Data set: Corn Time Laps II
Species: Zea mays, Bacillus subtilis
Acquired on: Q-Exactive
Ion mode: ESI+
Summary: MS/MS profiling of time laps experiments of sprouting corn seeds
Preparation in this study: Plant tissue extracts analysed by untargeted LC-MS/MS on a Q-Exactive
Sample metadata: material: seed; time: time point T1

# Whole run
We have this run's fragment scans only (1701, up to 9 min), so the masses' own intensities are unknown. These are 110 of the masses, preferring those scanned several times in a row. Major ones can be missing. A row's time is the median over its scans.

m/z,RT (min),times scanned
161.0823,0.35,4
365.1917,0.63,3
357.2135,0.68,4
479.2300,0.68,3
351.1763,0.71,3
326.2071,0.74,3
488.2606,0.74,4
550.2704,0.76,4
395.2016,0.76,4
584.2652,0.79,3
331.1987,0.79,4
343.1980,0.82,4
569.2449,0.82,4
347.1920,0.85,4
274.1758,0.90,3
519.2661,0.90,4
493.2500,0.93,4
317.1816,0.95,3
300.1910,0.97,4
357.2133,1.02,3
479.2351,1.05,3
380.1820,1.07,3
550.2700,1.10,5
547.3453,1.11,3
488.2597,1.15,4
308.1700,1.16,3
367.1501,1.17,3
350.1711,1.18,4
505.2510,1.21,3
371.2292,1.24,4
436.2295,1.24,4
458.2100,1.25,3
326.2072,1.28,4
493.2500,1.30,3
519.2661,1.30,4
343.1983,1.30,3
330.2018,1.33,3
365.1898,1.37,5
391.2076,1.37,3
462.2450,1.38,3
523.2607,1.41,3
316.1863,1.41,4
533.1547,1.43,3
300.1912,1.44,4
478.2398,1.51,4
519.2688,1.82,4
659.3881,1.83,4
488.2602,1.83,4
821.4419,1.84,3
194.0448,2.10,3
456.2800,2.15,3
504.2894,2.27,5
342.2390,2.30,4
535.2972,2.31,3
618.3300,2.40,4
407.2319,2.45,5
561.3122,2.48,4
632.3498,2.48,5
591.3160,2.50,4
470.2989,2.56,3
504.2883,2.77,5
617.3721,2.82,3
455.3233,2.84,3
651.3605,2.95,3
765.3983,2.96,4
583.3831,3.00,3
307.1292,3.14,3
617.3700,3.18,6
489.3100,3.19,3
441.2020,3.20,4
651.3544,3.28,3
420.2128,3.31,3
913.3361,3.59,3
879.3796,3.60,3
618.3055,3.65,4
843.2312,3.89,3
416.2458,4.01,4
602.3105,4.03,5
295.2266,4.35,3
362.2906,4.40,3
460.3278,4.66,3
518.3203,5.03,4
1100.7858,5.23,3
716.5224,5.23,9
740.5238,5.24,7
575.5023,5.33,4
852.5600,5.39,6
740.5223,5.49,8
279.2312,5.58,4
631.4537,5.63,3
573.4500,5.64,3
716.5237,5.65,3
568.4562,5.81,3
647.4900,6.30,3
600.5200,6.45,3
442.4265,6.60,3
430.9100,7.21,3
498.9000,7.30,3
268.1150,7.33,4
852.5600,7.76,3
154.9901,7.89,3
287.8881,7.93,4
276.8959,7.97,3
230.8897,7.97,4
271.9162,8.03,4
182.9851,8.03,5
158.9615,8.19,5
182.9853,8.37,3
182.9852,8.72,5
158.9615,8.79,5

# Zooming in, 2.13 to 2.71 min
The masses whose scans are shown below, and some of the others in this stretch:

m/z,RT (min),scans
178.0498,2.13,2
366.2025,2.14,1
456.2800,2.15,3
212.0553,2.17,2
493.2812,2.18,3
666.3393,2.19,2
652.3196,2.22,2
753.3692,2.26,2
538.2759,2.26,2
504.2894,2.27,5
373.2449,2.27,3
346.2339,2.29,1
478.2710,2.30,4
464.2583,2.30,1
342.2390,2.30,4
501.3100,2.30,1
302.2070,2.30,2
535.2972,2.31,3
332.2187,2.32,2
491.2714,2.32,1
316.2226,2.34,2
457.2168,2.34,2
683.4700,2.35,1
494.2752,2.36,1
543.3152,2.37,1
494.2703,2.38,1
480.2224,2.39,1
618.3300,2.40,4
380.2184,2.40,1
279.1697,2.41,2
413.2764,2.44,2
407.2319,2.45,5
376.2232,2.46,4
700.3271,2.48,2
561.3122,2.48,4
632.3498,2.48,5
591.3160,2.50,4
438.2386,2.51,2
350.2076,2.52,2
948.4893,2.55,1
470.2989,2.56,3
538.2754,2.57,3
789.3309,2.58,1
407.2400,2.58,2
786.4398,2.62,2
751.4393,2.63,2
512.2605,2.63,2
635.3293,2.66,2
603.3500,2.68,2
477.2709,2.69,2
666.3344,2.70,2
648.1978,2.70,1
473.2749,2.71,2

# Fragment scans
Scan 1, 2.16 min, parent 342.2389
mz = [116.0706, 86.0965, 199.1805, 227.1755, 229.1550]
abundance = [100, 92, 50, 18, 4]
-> Tentatively Ile-Ile-Pro, CCC(C)C(N)C(=O)NC(C(=O)N1CCCC1C(=O)O)C(C)CC or a related isomer (C17H31N3O4, [M+H]+). Estimated probability 0.53.
Candidates for C17H31N3O4 [M+H]+, with the chance of each:
Ile-Ile-Pro, CCC(C)C(N)C(=O)NC(C(=O)N1CCCC1C(=O)O)C(C)CC (25%)
Ile-Leu-Pro, CCC(C)C(N)C(=O)NC(CC(C)C)C(=O)N1CCCC1C(=O)O (8%)
Leu-Ile-Pro, CCC(C)C(NC(=O)C(N)CC(C)C)C(=O)N1CCCC1C(=O)O (5%)
Leu-Leu-Pro, CC(C)CC(N)C(=O)NC(CC(C)C)C(=O)N1CCCC1C(=O)O (5%)
other (57%)
Peak formulas, by exact mass:
m/z 227.1755 C12H23N2O2+
m/z 199.1805 C11H23N2O+
m/z 116.0706 C5H10NO2+
m/z 86.0965 C5H12N+

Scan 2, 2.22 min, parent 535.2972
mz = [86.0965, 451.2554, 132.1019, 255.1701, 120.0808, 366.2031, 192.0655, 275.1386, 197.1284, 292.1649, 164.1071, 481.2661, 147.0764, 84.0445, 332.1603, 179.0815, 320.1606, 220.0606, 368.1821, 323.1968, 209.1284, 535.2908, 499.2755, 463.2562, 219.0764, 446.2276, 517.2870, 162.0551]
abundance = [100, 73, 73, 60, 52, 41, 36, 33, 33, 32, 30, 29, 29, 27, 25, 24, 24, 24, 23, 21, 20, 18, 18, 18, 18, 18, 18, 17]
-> Ranked ion formulas (unconfirmed): C23H43N4O10+ 0.31. Losses from the precursor: H2O to 517.2870, 2 H2O to 499.2755, 3 H2O to 481.2661. Low-mass fragments fit 147.0764 C5H11N2O3+, 120.0808 C8H10N+, 86.0965 C5H12N+, 84.0445 C4H6NO+.

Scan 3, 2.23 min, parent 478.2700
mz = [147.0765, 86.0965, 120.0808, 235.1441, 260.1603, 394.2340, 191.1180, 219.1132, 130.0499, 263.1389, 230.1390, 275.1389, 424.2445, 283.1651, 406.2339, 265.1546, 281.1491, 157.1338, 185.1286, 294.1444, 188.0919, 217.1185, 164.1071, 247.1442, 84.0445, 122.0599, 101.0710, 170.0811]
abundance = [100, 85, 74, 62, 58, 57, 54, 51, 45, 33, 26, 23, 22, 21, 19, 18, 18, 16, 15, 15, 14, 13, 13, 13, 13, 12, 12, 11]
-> Low-mass fragments fit 130.0499 C5H8NO3+, 120.0808 C8H10N+, 101.0710 C4H9N2O+, 86.0965 C5H12N+, 84.0445 C4H6NO+.

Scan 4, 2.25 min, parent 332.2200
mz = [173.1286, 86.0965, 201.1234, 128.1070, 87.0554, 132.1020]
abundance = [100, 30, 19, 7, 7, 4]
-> C15H30N3O5+; most likely C15H29N3O5 as [M+H]+. No structure assigned. Estimated probability 1.00.
Candidates for C15H29N3O5 [M+H]+, with the chance of each:
Ser-Ile-Ile, CCC(C)C(NC(=O)C(NC(=O)C(N)CO)C(C)CC)C(=O)O (16%)
Ser-Ile-Leu, CCC(C)C(NC(=O)C(N)CO)C(=O)NC(CC(C)C)C(=O)O (10%)
Ser-Leu-Leu, CC(C)CC(NC(=O)C(CC(C)C)NC(=O)C(N)CO)C(=O)O (4%)
Ser-Leu-Ile, CCC(C)C(NC(=O)C(CC(C)C)NC(=O)C(N)CO)C(=O)O (4%)
other (66%)
Peak formulas, by exact mass:
m/z 201.1234 C9H17N2O3+
m/z 173.1286 C8H17N2O2+
m/z 128.1070 C7H14NO+
m/z 87.0554 C3H7N2O+
m/z 86.0965 C5H12N+

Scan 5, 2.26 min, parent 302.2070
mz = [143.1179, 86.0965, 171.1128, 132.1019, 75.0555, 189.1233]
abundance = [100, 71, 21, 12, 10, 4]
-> C14H28N3O4+; most likely C14H27N3O4 as [M+H]+. No structure assigned. Estimated probability 0.99.
Candidates for C14H27N3O4 [M+H]+, with the chance of each:
Gly-Ile-Ile, CCC(C)C(NC(=O)C(NC(=O)CN)C(C)CC)C(=O)O (17%)
Gly-Leu-Ile, CCC(C)C(NC(=O)C(CC(C)C)NC(=O)CN)C(=O)O (5%)
Gly-Ile-Leu, CCC(C)C(NC(=O)CN)C(=O)NC(CC(C)C)C(=O)O (4%)
other (74%)
Peak formulas, by exact mass:
m/z 171.1128 C8H15N2O2+
m/z 143.1179 C7H15N2O+
m/z 132.1019 C6H14NO2+
m/z 86.0965 C5H12N+
m/z 75.0555 C2H7N2O+

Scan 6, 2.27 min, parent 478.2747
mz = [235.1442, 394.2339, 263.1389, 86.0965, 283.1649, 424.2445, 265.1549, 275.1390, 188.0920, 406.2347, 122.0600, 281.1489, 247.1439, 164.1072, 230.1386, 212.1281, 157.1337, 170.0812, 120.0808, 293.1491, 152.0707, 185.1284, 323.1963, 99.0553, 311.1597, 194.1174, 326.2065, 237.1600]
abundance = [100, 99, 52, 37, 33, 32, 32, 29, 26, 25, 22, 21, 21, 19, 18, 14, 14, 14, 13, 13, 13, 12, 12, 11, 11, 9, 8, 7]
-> Losses from the precursor: 3 H2O to 424.2445. Low-mass fragments fit 120.0808 C8H10N+, 99.0553 C4H7N2O+, 86.0965 C5H12N+.

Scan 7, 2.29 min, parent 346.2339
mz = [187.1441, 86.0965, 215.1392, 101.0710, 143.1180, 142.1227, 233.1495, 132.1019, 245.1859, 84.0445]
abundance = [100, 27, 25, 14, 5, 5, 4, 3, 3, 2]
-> Tentatively Thr-Ile-Leu, CCC(C)C(NC(=O)C(N)C(C)O)C(=O)NC(CC(C)C)C(=O)O or a related isomer (C16H31N3O5, [M+H]+). Estimated probability 0.51. Likely class: Polypeptides.
Candidates for C16H31N3O5 [M+H]+, with the chance of each:
Thr-Ile-Leu, CCC(C)C(NC(=O)C(N)C(C)O)C(=O)NC(CC(C)C)C(=O)O (9%)
Thr-Ile-Ile, CCC(C)C(NC(=O)C(NC(=O)C(N)C(C)O)C(C)CC)C(=O)O (5%)
Thr-Leu-Leu, CC(C)CC(NC(=O)C(CC(C)C)NC(=O)C(N)C(C)O)C(=O)O (5%)
Thr-Leu-Ile, CCC(C)C(NC(=O)C(CC(C)C)NC(=O)C(N)C(C)O)C(=O)O (4%)
other (77%)
Peak formulas, by exact mass:
m/z 233.1495 C10H21N2O4+
m/z 215.1392 C10H19N2O3+
m/z 187.1441 C9H19N2O2+
m/z 143.1180 C7H15N2O+
m/z 142.1227 C8H16NO+
m/z 101.0710 C4H9N2O+
m/z 86.0965 C5H12N+

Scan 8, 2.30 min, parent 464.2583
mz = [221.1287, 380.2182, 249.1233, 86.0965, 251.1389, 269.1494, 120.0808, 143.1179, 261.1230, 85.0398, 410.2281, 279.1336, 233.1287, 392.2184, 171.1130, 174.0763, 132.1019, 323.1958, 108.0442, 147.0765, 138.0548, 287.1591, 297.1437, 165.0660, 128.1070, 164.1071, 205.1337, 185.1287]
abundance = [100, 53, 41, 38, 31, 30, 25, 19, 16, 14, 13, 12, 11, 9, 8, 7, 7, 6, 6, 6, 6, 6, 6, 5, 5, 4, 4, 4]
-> C23H35N4O6+; most likely C23H34N4O6 as [M+H]+. No structure assigned. The selected precursor is its M+1 isotope peak. Estimated probability 0.71.

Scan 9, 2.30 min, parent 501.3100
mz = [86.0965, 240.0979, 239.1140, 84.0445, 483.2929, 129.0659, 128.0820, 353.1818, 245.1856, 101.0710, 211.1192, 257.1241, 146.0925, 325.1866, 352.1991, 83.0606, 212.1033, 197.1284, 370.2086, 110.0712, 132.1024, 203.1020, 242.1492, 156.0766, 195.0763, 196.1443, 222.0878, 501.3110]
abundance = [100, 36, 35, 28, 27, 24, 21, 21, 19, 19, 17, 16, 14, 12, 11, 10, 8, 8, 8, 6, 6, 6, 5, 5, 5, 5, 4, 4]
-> Low-mass fragments fit 132.1024 C6H14NO2+, 101.0710 C4H9N2O+, 86.0965 C5H12N+, 84.0445 C4H6NO+, 83.0606 C4H7N2+.

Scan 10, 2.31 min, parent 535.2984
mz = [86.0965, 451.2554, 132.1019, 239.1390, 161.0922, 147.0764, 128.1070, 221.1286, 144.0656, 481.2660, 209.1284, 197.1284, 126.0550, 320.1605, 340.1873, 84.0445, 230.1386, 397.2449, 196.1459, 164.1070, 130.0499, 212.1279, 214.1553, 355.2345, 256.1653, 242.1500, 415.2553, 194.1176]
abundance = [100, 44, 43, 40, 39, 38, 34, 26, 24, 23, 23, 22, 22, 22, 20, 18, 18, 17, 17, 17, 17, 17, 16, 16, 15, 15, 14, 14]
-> Tentative composition C23H43N4O10+. Another ion of the same compound would help confirm this. Estimated probability 0.55.
Peak formulas, by exact mass:
m/z 481.2660 C23H37N4O7+ loss of 3 H2O
m/z 355.2345 C17H31N4O4+
m/z 340.1873 C16H26N3O5+
m/z 256.1653 C12H22N3O3+
m/z 242.1500 C11H20N3O3+
m/z 239.1390 C12H19N2O3+
m/z 230.1386 C11H20NO4+
m/z 221.1286 C12H17N2O2+
m/z 214.1553 C10H20N3O2+
m/z 212.1279 C11H18NO3+
m/z 209.1284 C11H17N2O2+
m/z 197.1284 C10H17N2O2+
m/z 194.1176 C11H16NO2+
m/z 164.1070 C10H14NO+
m/z 161.0922 C6H13N2O3+
m/z 147.0764 C5H11N2O3+
m/z 144.0656 C6H10NO3+
m/z 132.1019 C6H14NO2+
m/z 130.0499 C5H8NO3+
m/z 128.1070 C7H14NO+
m/z 126.0550 C6H8NO2+
m/z 86.0965 C5H12N+
m/z 84.0445 C4H6NO+

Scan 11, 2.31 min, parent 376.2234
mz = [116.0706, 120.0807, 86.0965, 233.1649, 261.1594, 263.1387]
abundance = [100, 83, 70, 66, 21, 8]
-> Tentatively Leu-Phe-Pro, CC(C)CC(N)C(=O)NC(Cc1ccccc1)C(=O)N1CCCC1C(=O)O or a related isomer (C20H29N3O4, [M+H]+). Estimated probability 0.52.
Candidates for C20H29N3O4 [M+H]+, with the chance of each:
Leu-Phe-Pro, CC(C)CC(N)C(=O)NC(Cc1ccccc1)C(=O)N1CCCC1C(=O)O (25%)
Ile-Phe-Pro, CCC(C)C(N)C(=O)NC(Cc1ccccc1)C(=O)N1CCCC1C(=O)O (9%)
Phe-Leu-Pro, CC(C)CC(NC(=O)C(N)Cc1ccccc1)C(=O)N1CCCC1C(=O)O (4%)
Phe-Ile-Pro, CCC(C)C(NC(=O)C(N)Cc1ccccc1)C(=O)N1CCCC1C(=O)O (4%)
other (58%)
Peak formulas, by exact mass:
m/z 263.1387 C14H19N2O3+
m/z 261.1594 C15H21N2O2+
m/z 233.1649 C14H21N2O+
m/z 120.0807 C8H10N+
m/z 116.0706 C5H10NO2+
m/z 86.0965 C5H12N+

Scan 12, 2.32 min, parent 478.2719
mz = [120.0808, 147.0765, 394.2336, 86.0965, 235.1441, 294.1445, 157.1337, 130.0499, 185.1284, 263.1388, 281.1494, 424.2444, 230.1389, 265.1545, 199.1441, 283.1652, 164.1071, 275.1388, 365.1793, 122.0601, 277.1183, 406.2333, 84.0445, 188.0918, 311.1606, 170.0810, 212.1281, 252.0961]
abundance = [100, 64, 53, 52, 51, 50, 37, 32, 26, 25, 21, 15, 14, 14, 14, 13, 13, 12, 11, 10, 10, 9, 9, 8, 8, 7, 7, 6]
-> Low-mass fragments fit 130.0499 C5H8NO3+, 120.0808 C8H10N+, 86.0965 C5H12N+, 84.0445 C4H6NO+.

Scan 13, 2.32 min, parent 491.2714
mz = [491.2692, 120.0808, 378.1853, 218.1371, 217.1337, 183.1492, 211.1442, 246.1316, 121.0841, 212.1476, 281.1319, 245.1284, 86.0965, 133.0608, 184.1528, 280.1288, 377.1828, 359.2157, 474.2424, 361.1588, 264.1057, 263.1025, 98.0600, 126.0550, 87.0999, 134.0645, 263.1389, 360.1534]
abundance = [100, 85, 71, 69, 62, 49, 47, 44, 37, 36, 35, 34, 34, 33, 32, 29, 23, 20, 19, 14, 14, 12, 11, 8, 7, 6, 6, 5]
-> Ranked ion formulas (unconfirmed): C25H39N4O4S+ 0.09. Low-mass fragments fit 120.0808 C8H10N+, 86.0965 C5H12N+.

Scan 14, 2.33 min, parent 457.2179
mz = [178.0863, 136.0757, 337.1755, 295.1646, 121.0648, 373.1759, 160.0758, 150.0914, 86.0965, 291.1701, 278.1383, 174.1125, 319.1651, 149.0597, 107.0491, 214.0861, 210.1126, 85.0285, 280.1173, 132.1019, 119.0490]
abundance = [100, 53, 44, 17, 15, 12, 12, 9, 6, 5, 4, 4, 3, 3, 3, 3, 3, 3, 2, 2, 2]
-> C21H33N2O9+; most likely C21H32N2O9 as [M+H]+. No structure assigned. Estimated probability 0.79.
Peak formulas, by exact mass:
m/z 373.1759 C20H25N2O5+
m/z 337.1755 C17H25N2O5+
m/z 295.1646 C15H23N2O4+
m/z 291.1701 C16H23N2O3+
m/z 278.1383 C15H20NO4+
m/z 178.0863 C10H12NO2+
m/z 174.1125 C8H16NO3+
m/z 160.0758 C10H10NO+
m/z 150.0914 C9H12NO+
m/z 136.0757 C8H10NO+
m/z 121.0648 C8H9O+
m/z 86.0965 C5H12N+

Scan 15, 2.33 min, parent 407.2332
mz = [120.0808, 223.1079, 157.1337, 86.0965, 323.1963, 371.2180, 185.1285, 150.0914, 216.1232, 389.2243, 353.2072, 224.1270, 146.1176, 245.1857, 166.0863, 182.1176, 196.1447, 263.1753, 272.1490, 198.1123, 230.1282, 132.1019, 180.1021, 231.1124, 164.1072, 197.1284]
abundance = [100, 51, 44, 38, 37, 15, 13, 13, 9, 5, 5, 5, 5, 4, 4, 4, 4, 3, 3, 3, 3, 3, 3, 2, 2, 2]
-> Low-mass fragments fit 120.0808 C8H10N+, 86.0965 C5H12N+.

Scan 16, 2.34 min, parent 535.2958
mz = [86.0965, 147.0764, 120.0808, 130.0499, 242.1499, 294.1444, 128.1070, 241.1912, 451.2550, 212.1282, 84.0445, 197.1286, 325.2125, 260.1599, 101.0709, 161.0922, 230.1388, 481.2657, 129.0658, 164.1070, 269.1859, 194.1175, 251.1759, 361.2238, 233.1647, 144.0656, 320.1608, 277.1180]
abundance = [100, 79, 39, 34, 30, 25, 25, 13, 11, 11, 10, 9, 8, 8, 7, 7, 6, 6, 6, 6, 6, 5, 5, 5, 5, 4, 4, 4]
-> Tentative composition C23H43N4O10+. Estimated probability 0.58.
Peak formulas, by exact mass:
m/z 481.2657 C23H37N4O7+ loss of 3 H2O
m/z 361.2238 C18H33O7+
m/z 325.2125 C17H29N2O4+
m/z 294.1444 C14H20N3O4+
m/z 277.1180 C14H17N2O4+
m/z 269.1859 C14H25N2O3+
m/z 260.1599 C11H22N3O4+
m/z 251.1759 C14H23N2O2+
m/z 242.1499 C11H20N3O3+
m/z 241.1912 C13H25N2O2+
m/z 233.1647 C14H21N2O+
m/z 230.1388 C11H20NO4+
m/z 212.1282 C11H18NO3+
m/z 197.1286 C10H17N2O2+
m/z 194.1175 C11H16NO2+
m/z 164.1070 C10H14NO+
m/z 161.0922 C6H13N2O3+
m/z 147.0764 C5H11N2O3+
m/z 144.0656 C6H10NO3+
m/z 130.0499 C5H8NO3+
m/z 129.0658 C5H9N2O2+
m/z 128.1070 C7H14NO+
m/z 120.0808 C8H10N+
m/z 101.0709 C4H9N2O+
m/z 86.0965 C5H12N+
m/z 84.0445 C4H6NO+

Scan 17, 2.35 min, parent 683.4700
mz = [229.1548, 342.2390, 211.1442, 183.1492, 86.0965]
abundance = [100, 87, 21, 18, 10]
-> Appears at about the same time as scan 1, and the two masses fit one molecule, C17H31N3O4, as [M+H]+ there and [2M+H]+ here. That would make the ion C34H63N6O8+.
Peak formulas, by exact mass:
m/z 342.2390 C17H32N3O4+
m/z 229.1548 C11H21N2O3+
m/z 211.1442 C11H19N2O2+
m/z 183.1492 C10H19N2O+
m/z 86.0965 C5H12N+

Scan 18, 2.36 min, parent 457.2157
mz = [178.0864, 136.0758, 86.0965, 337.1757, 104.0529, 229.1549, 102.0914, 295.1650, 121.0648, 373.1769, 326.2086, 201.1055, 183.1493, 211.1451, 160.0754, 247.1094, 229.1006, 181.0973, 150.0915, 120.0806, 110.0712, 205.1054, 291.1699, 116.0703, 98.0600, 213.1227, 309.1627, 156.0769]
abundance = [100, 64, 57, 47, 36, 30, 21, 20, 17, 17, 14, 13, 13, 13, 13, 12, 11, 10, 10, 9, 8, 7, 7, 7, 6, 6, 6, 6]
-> C21H33N2O9+; most likely C21H32N2O9 as [M+H]+. No structure assigned. Estimated probability 0.90. Likely class: Carboxylic acids and derivatives.
Peak formulas, by exact mass:
m/z 373.1769 C20H25N2O5+
m/z 337.1757 C17H25N2O5+
m/z 326.2086 C18H30O5+•
m/z 295.1650 C15H23N2O4+
m/z 291.1699 C16H23N2O3+
m/z 229.1549 C11H21N2O3+
m/z 229.1006 C18H13+
m/z 213.1227 C10H17N2O3+
m/z 211.1451 C11H19N2O2+
m/z 183.1493 C10H19N2O+
m/z 181.0973 C9H13N2O2+
m/z 178.0864 C10H12NO2+
m/z 160.0754 C10H10NO+
m/z 150.0915 C9H12NO+
m/z 136.0758 C8H10NO+
m/z 121.0648 C8H9O+
m/z 120.0806 C8H10N+
m/z 116.0703 C5H10NO2+
m/z 102.0914 C5H12NO+
m/z 98.0600 C5H8NO+
m/z 86.0965 C5H12N+

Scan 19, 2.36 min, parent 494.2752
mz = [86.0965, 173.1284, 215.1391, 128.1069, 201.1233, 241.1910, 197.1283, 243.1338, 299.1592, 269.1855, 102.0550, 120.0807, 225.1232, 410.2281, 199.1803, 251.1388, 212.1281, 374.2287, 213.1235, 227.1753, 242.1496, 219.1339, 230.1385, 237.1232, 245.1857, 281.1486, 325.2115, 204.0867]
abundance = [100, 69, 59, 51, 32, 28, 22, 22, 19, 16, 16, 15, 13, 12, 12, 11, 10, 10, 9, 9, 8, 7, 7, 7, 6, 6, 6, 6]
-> Low-mass fragments fit 120.0807 C8H10N+, 102.0550 C4H8NO2+, 86.0965 C5H12N+.

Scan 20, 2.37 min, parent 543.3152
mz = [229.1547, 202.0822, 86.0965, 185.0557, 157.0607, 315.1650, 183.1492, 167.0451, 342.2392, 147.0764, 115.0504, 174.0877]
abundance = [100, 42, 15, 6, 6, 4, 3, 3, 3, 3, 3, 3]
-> C24H43N6O8+; most likely C24H42N6O8 as [M+H]+. No structure assigned. Estimated probability 0.78.
Peak formulas, by exact mass:
m/z 315.1650 C13H23N4O5+
m/z 229.1547 C11H21N2O3+
m/z 202.0822 C7H12N3O4+
m/z 185.0557 C7H9N2O4+
m/z 157.0607 C6H9N2O3+
m/z 86.0965 C5H12N+

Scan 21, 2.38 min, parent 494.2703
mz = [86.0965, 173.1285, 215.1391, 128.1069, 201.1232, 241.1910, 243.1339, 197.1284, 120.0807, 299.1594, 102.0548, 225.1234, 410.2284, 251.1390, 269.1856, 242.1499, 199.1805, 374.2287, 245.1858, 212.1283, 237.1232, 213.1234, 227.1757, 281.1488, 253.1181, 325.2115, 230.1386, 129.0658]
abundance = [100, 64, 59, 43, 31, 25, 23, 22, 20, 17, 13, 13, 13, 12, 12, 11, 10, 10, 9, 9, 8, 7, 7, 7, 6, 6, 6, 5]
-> C21H40N3O10+; most likely C21H39N3O10 as [M+H]+. No structure assigned. Estimated probability 0.85.
Peak formulas, by exact mass:
m/z 410.2284 C20H32N3O6+
m/z 374.2287 C17H32N3O6+
m/z 325.2115 C17H29N2O4+
m/z 299.1594 C14H23N2O5+
m/z 269.1856 C14H25N2O3+
m/z 253.1181 C12H17N2O4+
m/z 251.1390 C13H19N2O3+
m/z 245.1858 C12H25N2O3+
m/z 243.1339 C11H19N2O4+
m/z 242.1499 C11H20N3O3+
m/z 241.1910 C13H25N2O2+
m/z 237.1232 C12H17N2O3+
m/z 230.1386 C11H20NO4+
m/z 227.1757 C12H23N2O2+
m/z 225.1234 C11H17N2O3+
m/z 215.1391 C10H19N2O3+
m/z 213.1234 C10H17N2O3+
m/z 212.1283 C11H18NO3+
m/z 201.1232 C9H17N2O3+
m/z 199.1805 C11H23N2O+
m/z 197.1284 C10H17N2O2+
m/z 173.1285 C8H17N2O2+
m/z 129.0658 C5H9N2O2+
m/z 128.1069 C7H14NO+
m/z 120.0807 C8H10N+
m/z 102.0548 C4H8NO2+
m/z 86.0965 C5H12N+

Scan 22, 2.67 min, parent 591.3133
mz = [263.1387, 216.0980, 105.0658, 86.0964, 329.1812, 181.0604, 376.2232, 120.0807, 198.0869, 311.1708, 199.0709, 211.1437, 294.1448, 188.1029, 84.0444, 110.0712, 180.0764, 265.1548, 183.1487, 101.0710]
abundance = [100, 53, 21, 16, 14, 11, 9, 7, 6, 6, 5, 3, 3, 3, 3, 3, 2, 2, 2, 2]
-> C28H43N6O8+; most likely C28H42N6O8 as [M+H]+. No structure assigned. A better scan would help confirm this. Estimated probability 0.79.
Peak formulas, by exact mass:
m/z 376.2232 C20H30N3O4+
m/z 329.1812 C14H25N4O5+
m/z 263.1387 C14H19N2O3+
m/z 216.0980 C8H14N3O4+
m/z 199.0709 C8H11N2O4+
m/z 198.0869 C8H12N3O3+
m/z 181.0604 C8H9N2O3+
m/z 120.0807 C8H10N+
m/z 105.0658 C3H9N2O2+
m/z 86.0964 C5H12N+

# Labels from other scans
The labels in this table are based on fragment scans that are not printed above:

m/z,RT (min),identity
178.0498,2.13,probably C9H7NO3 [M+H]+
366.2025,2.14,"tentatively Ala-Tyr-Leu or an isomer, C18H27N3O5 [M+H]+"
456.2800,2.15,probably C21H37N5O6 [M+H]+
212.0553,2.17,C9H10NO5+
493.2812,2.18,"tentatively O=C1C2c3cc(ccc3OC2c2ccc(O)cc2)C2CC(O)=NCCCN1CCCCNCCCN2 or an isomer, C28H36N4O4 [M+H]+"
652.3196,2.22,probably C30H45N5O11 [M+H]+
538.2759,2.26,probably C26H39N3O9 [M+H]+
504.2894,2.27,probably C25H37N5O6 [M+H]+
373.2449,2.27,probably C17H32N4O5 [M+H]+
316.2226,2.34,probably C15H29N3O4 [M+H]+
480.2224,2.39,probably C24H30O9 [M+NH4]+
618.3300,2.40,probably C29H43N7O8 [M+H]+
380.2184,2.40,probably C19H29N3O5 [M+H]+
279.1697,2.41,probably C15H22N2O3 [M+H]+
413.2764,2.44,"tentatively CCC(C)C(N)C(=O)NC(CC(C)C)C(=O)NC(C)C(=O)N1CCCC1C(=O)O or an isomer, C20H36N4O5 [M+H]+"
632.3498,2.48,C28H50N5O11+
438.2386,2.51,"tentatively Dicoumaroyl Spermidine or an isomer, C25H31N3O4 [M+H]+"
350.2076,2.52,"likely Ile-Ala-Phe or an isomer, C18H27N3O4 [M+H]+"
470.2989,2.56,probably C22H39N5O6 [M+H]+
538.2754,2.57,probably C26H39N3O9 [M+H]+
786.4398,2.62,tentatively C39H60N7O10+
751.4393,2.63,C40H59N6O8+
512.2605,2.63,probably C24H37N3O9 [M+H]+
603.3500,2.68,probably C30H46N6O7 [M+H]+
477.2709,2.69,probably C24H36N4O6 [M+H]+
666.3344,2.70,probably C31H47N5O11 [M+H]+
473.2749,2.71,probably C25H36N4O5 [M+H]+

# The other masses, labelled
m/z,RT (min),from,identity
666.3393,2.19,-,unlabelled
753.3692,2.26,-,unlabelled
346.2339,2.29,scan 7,"tentatively Thr-Ile-Leu or an isomer, C16H31N3O5 [M+H]+"
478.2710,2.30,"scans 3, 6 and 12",unlabelled
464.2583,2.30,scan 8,perhaps an isotope peak of C23H35N4O6+
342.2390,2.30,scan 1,"tentatively Ile-Ile-Pro or an isomer, C17H31N3O4 [M+H]+"
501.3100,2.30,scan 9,unlabelled
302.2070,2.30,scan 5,probably C14H27N3O4 [M+H]+
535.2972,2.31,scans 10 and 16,tentatively C23H43N4O10+
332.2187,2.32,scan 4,probably C15H29N3O5 [M+H]+
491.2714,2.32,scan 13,unlabelled
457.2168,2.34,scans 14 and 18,probably C21H32N2O9 [M+H]+
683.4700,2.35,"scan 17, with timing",probably [2M+H]+ of the molecule that gives 342.2390 (tentatively Ile-Ile-Pro or an isomer)
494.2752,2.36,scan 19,unlabelled
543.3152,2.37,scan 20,probably C24H42N6O8 [M+H]+
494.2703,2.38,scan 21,probably C21H39N3O10 [M+H]+
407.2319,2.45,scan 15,unlabelled
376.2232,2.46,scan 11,"tentatively Leu-Phe-Pro or an isomer, C20H29N3O4 [M+H]+"
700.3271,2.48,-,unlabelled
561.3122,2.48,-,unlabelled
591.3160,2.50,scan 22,probably C28H42N6O8 [M+H]+
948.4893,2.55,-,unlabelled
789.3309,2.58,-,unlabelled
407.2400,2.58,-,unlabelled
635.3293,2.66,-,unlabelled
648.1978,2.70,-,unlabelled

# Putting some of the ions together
- At 2.30 min, 2 masses probably come from one molecule, tentatively Ile-Ile-Pro or an isomer (C17H31N3O4): 342.2390 [M+H]+ and 683.4700 [2M+H]+.